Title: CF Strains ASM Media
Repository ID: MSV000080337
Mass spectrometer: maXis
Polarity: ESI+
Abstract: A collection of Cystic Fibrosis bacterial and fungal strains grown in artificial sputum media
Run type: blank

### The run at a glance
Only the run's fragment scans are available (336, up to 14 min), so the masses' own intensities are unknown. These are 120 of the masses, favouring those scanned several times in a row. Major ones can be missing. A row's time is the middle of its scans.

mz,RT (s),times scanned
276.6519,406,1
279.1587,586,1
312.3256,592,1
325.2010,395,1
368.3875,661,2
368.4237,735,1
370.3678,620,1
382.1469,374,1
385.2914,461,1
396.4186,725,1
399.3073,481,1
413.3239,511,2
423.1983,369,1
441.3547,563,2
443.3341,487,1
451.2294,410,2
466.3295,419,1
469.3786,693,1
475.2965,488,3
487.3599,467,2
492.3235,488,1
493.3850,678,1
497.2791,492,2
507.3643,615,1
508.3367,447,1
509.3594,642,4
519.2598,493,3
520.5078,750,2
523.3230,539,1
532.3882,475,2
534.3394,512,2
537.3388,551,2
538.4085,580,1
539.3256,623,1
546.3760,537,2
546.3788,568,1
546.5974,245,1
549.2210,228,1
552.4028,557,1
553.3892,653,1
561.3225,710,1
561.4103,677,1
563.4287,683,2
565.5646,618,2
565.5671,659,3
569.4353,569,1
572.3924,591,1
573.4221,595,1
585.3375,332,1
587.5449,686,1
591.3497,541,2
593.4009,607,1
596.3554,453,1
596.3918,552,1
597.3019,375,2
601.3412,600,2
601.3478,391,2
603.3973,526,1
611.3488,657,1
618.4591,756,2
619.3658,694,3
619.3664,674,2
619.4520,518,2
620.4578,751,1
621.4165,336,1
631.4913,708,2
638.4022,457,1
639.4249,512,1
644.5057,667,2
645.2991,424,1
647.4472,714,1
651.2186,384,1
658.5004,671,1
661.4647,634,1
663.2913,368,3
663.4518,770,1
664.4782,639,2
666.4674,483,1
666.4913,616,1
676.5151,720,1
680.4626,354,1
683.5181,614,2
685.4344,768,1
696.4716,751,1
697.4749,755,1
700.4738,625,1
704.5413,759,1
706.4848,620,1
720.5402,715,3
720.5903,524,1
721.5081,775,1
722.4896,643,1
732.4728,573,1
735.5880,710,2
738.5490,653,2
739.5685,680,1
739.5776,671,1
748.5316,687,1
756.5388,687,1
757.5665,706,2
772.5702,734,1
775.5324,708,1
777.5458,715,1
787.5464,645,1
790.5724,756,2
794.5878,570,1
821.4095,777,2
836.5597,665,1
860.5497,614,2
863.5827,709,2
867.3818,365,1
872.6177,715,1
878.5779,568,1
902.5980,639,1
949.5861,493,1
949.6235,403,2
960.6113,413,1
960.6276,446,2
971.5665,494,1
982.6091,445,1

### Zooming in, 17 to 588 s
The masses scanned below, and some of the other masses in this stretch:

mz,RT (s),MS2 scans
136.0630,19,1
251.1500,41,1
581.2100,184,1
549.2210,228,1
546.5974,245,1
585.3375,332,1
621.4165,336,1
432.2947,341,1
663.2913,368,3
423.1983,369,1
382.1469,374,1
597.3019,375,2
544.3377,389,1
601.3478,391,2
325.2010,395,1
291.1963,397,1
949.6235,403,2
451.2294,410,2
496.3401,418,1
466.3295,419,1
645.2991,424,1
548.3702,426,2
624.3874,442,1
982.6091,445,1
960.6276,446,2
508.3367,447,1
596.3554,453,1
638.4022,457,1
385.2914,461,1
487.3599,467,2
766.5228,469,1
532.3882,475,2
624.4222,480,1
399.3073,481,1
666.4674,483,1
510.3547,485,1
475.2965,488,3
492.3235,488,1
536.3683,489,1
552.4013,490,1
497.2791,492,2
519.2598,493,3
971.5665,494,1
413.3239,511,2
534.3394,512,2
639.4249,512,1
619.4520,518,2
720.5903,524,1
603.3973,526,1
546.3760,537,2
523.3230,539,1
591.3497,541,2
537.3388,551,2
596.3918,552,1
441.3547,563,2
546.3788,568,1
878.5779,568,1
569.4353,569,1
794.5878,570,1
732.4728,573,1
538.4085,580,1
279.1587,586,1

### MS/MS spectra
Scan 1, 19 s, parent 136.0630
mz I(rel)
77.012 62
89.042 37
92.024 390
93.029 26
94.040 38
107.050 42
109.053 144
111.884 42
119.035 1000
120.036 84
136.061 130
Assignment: Ion formula C5H6N5+; adduct and structure open. Class: Imidazopyrimidines.
Peak formulas, by exact mass: m/z 136.061 precursor; m/z 119.035 C5H3N4+; m/z 92.024 C4H2N3+; m/z 77.012 C4HN2+

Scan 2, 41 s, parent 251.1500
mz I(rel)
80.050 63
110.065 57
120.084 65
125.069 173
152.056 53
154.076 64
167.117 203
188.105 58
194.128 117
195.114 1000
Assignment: Small ions: 80.050 C5H6N+. Formula candidates: C12H19N4O2+, score 0.16. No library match.

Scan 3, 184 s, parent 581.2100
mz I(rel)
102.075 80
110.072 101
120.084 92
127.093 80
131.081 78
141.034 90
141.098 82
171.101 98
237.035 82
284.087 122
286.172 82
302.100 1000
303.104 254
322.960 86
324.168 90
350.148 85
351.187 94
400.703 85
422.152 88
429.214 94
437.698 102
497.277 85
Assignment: Level 4: C32H31F3N2O3S | [M+H]+.
Peak formulas, by exact mass: m/z 171.101 C9H15O3+; m/z 131.081 C5H11N2O2+; m/z 127.093 C8H12F+; m/z 120.084 C5H14NS+

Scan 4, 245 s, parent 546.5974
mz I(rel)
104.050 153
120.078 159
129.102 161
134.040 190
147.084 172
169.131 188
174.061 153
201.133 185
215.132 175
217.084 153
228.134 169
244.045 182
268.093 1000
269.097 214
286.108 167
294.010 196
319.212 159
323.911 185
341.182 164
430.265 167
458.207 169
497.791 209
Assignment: Small ions: 104.050 C7H6N+. Formula: undetermined. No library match.

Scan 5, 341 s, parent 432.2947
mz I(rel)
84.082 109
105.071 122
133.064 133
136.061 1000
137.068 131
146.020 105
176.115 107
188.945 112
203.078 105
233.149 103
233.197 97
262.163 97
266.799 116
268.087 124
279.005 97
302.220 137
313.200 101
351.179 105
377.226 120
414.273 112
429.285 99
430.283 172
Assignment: Small ions: 105.071 C8H9+, 84.082 C5H10N+. Formula: undetermined. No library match.

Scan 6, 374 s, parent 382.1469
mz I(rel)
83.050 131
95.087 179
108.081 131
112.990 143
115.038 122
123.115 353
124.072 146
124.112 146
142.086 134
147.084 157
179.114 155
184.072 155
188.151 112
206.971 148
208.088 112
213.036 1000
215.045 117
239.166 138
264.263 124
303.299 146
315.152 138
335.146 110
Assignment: Small ions: 124.112 C8H14N+, 108.081 C7H10N+. Formula: undetermined. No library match.

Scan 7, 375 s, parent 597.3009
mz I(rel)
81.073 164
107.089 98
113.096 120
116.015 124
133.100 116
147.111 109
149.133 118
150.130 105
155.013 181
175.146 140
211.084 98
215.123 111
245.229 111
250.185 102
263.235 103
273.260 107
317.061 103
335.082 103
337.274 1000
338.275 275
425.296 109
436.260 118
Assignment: Tentatively the lipid LPI 18:2 (C27H49O12P, [M+H]+). This scan alone may not settle the call.
Peak formulas, by exact mass: m/z 337.274 C21H37O3+; m/z 149.133 C11H17+; m/z 133.100 C10H13+; m/z 113.096 C7H13O+

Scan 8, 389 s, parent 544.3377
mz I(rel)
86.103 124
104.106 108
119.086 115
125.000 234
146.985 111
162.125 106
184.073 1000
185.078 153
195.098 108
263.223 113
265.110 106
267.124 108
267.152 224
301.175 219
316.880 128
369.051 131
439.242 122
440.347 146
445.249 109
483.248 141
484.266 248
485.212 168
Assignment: Ion C28H51NO7P+, likely [M+H]+ of C28H50NO7P; structure open. This scan alone may not settle the call.
Peak formulas, by exact mass: m/z 445.249 C26H38O4P+; m/z 301.175 C12H30O6P+; m/z 263.223 C14H31O4+; m/z 184.073 C5H15NO4P+; m/z 146.985 C4H4O4P+; m/z 125.000 C2H6O4P+; m/z 119.086 C9H11+; m/z 104.106 C5H14NO+

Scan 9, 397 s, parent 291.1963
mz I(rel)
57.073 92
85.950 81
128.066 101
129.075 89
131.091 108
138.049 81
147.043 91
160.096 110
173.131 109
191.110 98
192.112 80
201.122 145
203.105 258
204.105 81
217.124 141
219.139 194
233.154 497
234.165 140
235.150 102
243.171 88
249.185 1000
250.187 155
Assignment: Ion formula C18H27O3+; adduct and structure open.
Peak formulas, by exact mass: m/z 249.185 C16H25O2+; m/z 233.154 C15H21O2+; m/z 219.139 C14H19O2+; m/z 217.124 C14H17O2+; m/z 173.131 C13H17+; m/z 147.043 C9H7O2+

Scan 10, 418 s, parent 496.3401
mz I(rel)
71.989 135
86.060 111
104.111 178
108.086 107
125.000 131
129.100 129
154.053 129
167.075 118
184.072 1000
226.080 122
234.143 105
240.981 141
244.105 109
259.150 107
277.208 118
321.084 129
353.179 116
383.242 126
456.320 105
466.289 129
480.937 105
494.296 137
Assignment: Ion formula C24H51NO7P+; adduct and structure open.

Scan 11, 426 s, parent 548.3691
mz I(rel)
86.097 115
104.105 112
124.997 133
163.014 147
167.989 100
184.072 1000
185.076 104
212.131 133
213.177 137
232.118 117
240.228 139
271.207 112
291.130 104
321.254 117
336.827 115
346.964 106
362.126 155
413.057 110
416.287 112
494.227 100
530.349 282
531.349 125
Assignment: Tentative composition C28H55NO7P+.
Peak formulas, by exact mass: m/z 531.349 C28H52O7P+; m/z 321.254 C17H38O3P+; m/z 271.207 C19H27O+; m/z 184.072 C5H15NO4P+; m/z 163.014 C5H8O4P+; m/z 86.097 C5H12N+

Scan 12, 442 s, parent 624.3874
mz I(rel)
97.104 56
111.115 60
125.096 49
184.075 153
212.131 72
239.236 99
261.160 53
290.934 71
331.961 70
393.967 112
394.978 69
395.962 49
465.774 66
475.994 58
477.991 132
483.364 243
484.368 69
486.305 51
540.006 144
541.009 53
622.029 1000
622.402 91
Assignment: Tentative composition C30H59NO10P+. Much of the strong signal is not assigned to this ion.

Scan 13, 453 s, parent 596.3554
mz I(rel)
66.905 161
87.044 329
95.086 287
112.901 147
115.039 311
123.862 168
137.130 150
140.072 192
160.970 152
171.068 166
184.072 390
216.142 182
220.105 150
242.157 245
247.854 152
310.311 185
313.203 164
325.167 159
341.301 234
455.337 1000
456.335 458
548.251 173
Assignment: Losses from the precursor: C2H8NO4P to 455.337. Small ions: 140.072 C7H10NO2+, 95.086 C7H11+, 87.044 C4H7O2+. Formula: undetermined. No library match.

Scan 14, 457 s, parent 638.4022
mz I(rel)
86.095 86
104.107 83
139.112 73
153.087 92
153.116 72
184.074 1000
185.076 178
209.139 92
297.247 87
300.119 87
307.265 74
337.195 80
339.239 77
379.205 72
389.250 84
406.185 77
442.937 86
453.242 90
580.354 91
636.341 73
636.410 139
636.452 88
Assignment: Small ions: 104.107 C5H14NO+, 86.095 C5H12N+. Formula: undetermined. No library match.

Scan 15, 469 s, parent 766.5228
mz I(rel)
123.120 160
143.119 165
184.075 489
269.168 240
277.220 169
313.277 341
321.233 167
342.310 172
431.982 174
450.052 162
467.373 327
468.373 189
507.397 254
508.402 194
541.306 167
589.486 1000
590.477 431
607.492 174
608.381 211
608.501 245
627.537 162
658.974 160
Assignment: Small ions: 143.119 C7H15N2O+. Formula: undetermined. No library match.

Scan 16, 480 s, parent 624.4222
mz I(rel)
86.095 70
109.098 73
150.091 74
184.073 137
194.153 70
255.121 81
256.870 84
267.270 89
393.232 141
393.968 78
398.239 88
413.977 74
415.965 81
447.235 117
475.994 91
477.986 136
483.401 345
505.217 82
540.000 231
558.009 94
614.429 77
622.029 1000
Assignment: Losses from the precursor: C2H8NO4P to 483.401. Small ions: 86.095 C5H12N+. Formula: undetermined. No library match.

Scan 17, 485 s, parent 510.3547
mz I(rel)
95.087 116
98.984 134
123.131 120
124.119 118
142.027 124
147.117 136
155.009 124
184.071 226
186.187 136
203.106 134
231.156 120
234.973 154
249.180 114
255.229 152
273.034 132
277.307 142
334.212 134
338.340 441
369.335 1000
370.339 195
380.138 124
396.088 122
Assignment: Tentative composition C25H53NO7P+.
Peak formulas, by exact mass: m/z 369.335 C23H45O3+; m/z 338.340 C22H44NO+; m/z 334.212 C16H33NO4P+; m/z 203.106 C13H15O2+; m/z 155.009 C3H8O5P+; m/z 147.117 C11H15+; m/z 142.027 C2H9NO4P+; m/z 98.984 H4O4P+

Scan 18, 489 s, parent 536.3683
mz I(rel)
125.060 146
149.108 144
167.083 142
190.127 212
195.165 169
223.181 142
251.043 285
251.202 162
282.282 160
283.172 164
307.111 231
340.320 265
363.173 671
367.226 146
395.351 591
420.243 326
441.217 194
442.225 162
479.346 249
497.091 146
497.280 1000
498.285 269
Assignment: lysophosphatidylethanolamine; LPE 22:1; C27H54NO7P; [M+H]+.
Peak formulas, by exact mass: m/z 479.346 C25H52O6P+; m/z 395.351 C25H47O3+; m/z 367.226 C17H36O6P+; m/z 340.320 C21H42NO2+; m/z 251.202 C16H27O2+; m/z 167.083 C6H16O3P+; m/z 125.060 C7H9O2+

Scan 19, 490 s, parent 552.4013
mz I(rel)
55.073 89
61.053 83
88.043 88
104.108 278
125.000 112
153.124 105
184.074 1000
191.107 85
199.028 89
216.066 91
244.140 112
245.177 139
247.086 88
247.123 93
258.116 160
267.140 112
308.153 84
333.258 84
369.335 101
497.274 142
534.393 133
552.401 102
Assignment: Fragments are those of a lysophosphatidylcholine. Mass fits LPC 20:0, C28H58NO7P, as [M+H]+.
Peak formulas, by exact mass: m/z 552.401 precursor; m/z 534.393 C28H57NO6P+; m/z 369.335 C23H45O3+; m/z 333.258 C18H38O3P+; m/z 191.107 C12H15O2+; m/z 184.074 C5H15NO4P+; m/z 125.000 C2H6O4P+; m/z 104.108 C5H14NO+

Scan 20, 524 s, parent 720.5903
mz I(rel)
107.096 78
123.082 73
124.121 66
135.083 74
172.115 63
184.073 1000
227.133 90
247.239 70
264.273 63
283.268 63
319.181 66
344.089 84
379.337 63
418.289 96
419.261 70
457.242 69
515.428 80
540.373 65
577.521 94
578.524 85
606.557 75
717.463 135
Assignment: Lipid: PC O-32:0 (C40H82NO7P, [M+H]+).
Peak formulas, by exact mass: m/z 606.557 C35H77NO4P+; m/z 578.524 C33H73NO4P+; m/z 577.521 C37H69O4+; m/z 379.337 C28H43+; m/z 184.073 C5H15NO4P+

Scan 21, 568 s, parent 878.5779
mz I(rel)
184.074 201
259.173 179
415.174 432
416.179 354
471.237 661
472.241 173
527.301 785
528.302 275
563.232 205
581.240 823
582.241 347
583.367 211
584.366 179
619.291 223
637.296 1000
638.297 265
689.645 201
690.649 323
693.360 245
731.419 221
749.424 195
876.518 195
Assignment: Tentative composition C45H85NO13P+.
Peak formulas, by exact mass: m/z 749.424 C37H66O13P+; m/z 693.360 C33H58O13P+; m/z 637.296 C29H50O13P+; m/z 581.240 C25H42O13P+; m/z 527.301 C24H48O10P+

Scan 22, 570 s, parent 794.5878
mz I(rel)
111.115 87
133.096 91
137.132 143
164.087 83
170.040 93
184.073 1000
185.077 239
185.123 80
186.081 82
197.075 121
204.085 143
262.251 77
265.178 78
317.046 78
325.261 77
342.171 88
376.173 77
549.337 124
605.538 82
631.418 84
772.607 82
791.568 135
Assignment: Probably PC 34:0;O2, C42H84NO10P, as [M+H]+.
Peak formulas, by exact mass: m/z 342.171 C20H24NO4+; m/z 265.178 C16H25O3+; m/z 204.085 C8H14NO5+; m/z 184.073 C5H15NO4P+; m/z 137.132 C10H17+

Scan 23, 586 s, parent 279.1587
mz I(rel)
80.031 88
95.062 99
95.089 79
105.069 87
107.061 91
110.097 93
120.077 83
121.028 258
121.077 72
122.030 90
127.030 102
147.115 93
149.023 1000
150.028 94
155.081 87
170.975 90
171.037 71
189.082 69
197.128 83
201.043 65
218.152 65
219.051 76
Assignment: Ion C16H23O4+, likely [M+H]+ of C16H22O4; structure open. Class: Benzene and substituted derivatives.
Ranked candidates for C16H22O4 [M+H]+: Dibutyl phthalate, CCCCOC(=O)c1ccccc1C(=O)OCCCC: 10%; Diisobutyl phthalate, CC(C)COC(=O)c1ccccc1C(=O)OCC(C)C: 6%; 1-O-pentyl 2-O-propan-2-yl benzene-1,2-dicarboxylate, CCCCCOC(=O)c1ccccc1C(=O)OC(C)C: 3%; none of these: 81%
Peak formulas, by exact mass: m/z 149.023 C8H5O3+; m/z 121.028 C7H5O2+; m/z 105.069 C8H9+

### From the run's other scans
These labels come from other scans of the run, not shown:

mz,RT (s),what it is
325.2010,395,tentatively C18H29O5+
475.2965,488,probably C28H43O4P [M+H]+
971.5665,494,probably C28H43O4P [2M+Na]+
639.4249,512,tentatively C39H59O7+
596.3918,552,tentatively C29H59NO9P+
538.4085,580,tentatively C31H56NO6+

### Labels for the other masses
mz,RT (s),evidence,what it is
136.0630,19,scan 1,C5H6N5+
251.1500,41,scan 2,unassigned
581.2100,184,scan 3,probably C32H31F3N2O3S [M+H]+
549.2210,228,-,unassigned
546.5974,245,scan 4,unassigned
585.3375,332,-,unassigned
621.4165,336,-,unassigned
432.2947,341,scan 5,unassigned
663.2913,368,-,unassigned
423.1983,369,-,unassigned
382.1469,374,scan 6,unassigned
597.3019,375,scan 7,"tentatively LPI 18:2, C27H49O12P [M+H]+"
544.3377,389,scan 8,probably C28H50NO7P [M+H]+
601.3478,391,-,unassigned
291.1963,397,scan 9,C18H27O3+
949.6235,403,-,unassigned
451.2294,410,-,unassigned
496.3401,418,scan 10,probably C24H51NO7P+
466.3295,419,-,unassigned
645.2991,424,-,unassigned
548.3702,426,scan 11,tentatively C28H55NO7P+
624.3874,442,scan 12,tentatively C30H59NO10P+ (the spectrum may be mixed)
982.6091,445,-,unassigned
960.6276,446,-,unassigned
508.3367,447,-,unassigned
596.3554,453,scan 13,unassigned
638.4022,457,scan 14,unassigned
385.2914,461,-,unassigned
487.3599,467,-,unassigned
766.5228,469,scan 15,unassigned
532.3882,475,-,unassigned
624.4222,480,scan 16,unassigned
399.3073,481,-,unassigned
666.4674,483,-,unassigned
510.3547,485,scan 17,tentatively C25H53NO7P+
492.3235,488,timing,probably [M+NH4]+ of the molecule that gives 475.2965 (C28H43O4P)
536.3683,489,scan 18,"LPE 22:1, C27H54NO7P [M+H]+"
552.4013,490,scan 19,"LPC 20:0, C28H58NO7P [M+H]+"
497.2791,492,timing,probably [M+Na]+ of the molecule that gives 475.2965 (C28H43O4P)
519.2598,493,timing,probably [M+2Na-H]+ of the molecule that gives 475.2965 (C28H43O4P)
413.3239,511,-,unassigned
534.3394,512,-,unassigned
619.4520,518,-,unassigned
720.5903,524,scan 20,"PC O-32:0, C40H82NO7P [M+H]+"
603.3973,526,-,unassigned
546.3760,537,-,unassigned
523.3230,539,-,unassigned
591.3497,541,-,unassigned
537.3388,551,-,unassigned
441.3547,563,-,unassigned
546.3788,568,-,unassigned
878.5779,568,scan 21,tentatively C45H85NO13P+
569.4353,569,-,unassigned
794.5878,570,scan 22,"likely PC 34:0;O2, C42H84NO10P [M+H]+"
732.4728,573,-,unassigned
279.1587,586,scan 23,probably C16H22O4 [M+H]+

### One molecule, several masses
- At 488 s, 4 masses probably come from one molecule, C28H43O4P: 475.2965 [M+H]+, 497.2791 [M+Na]+, 492.3235 [M+NH4]+ and 519.2598 [M+2Na-H]+.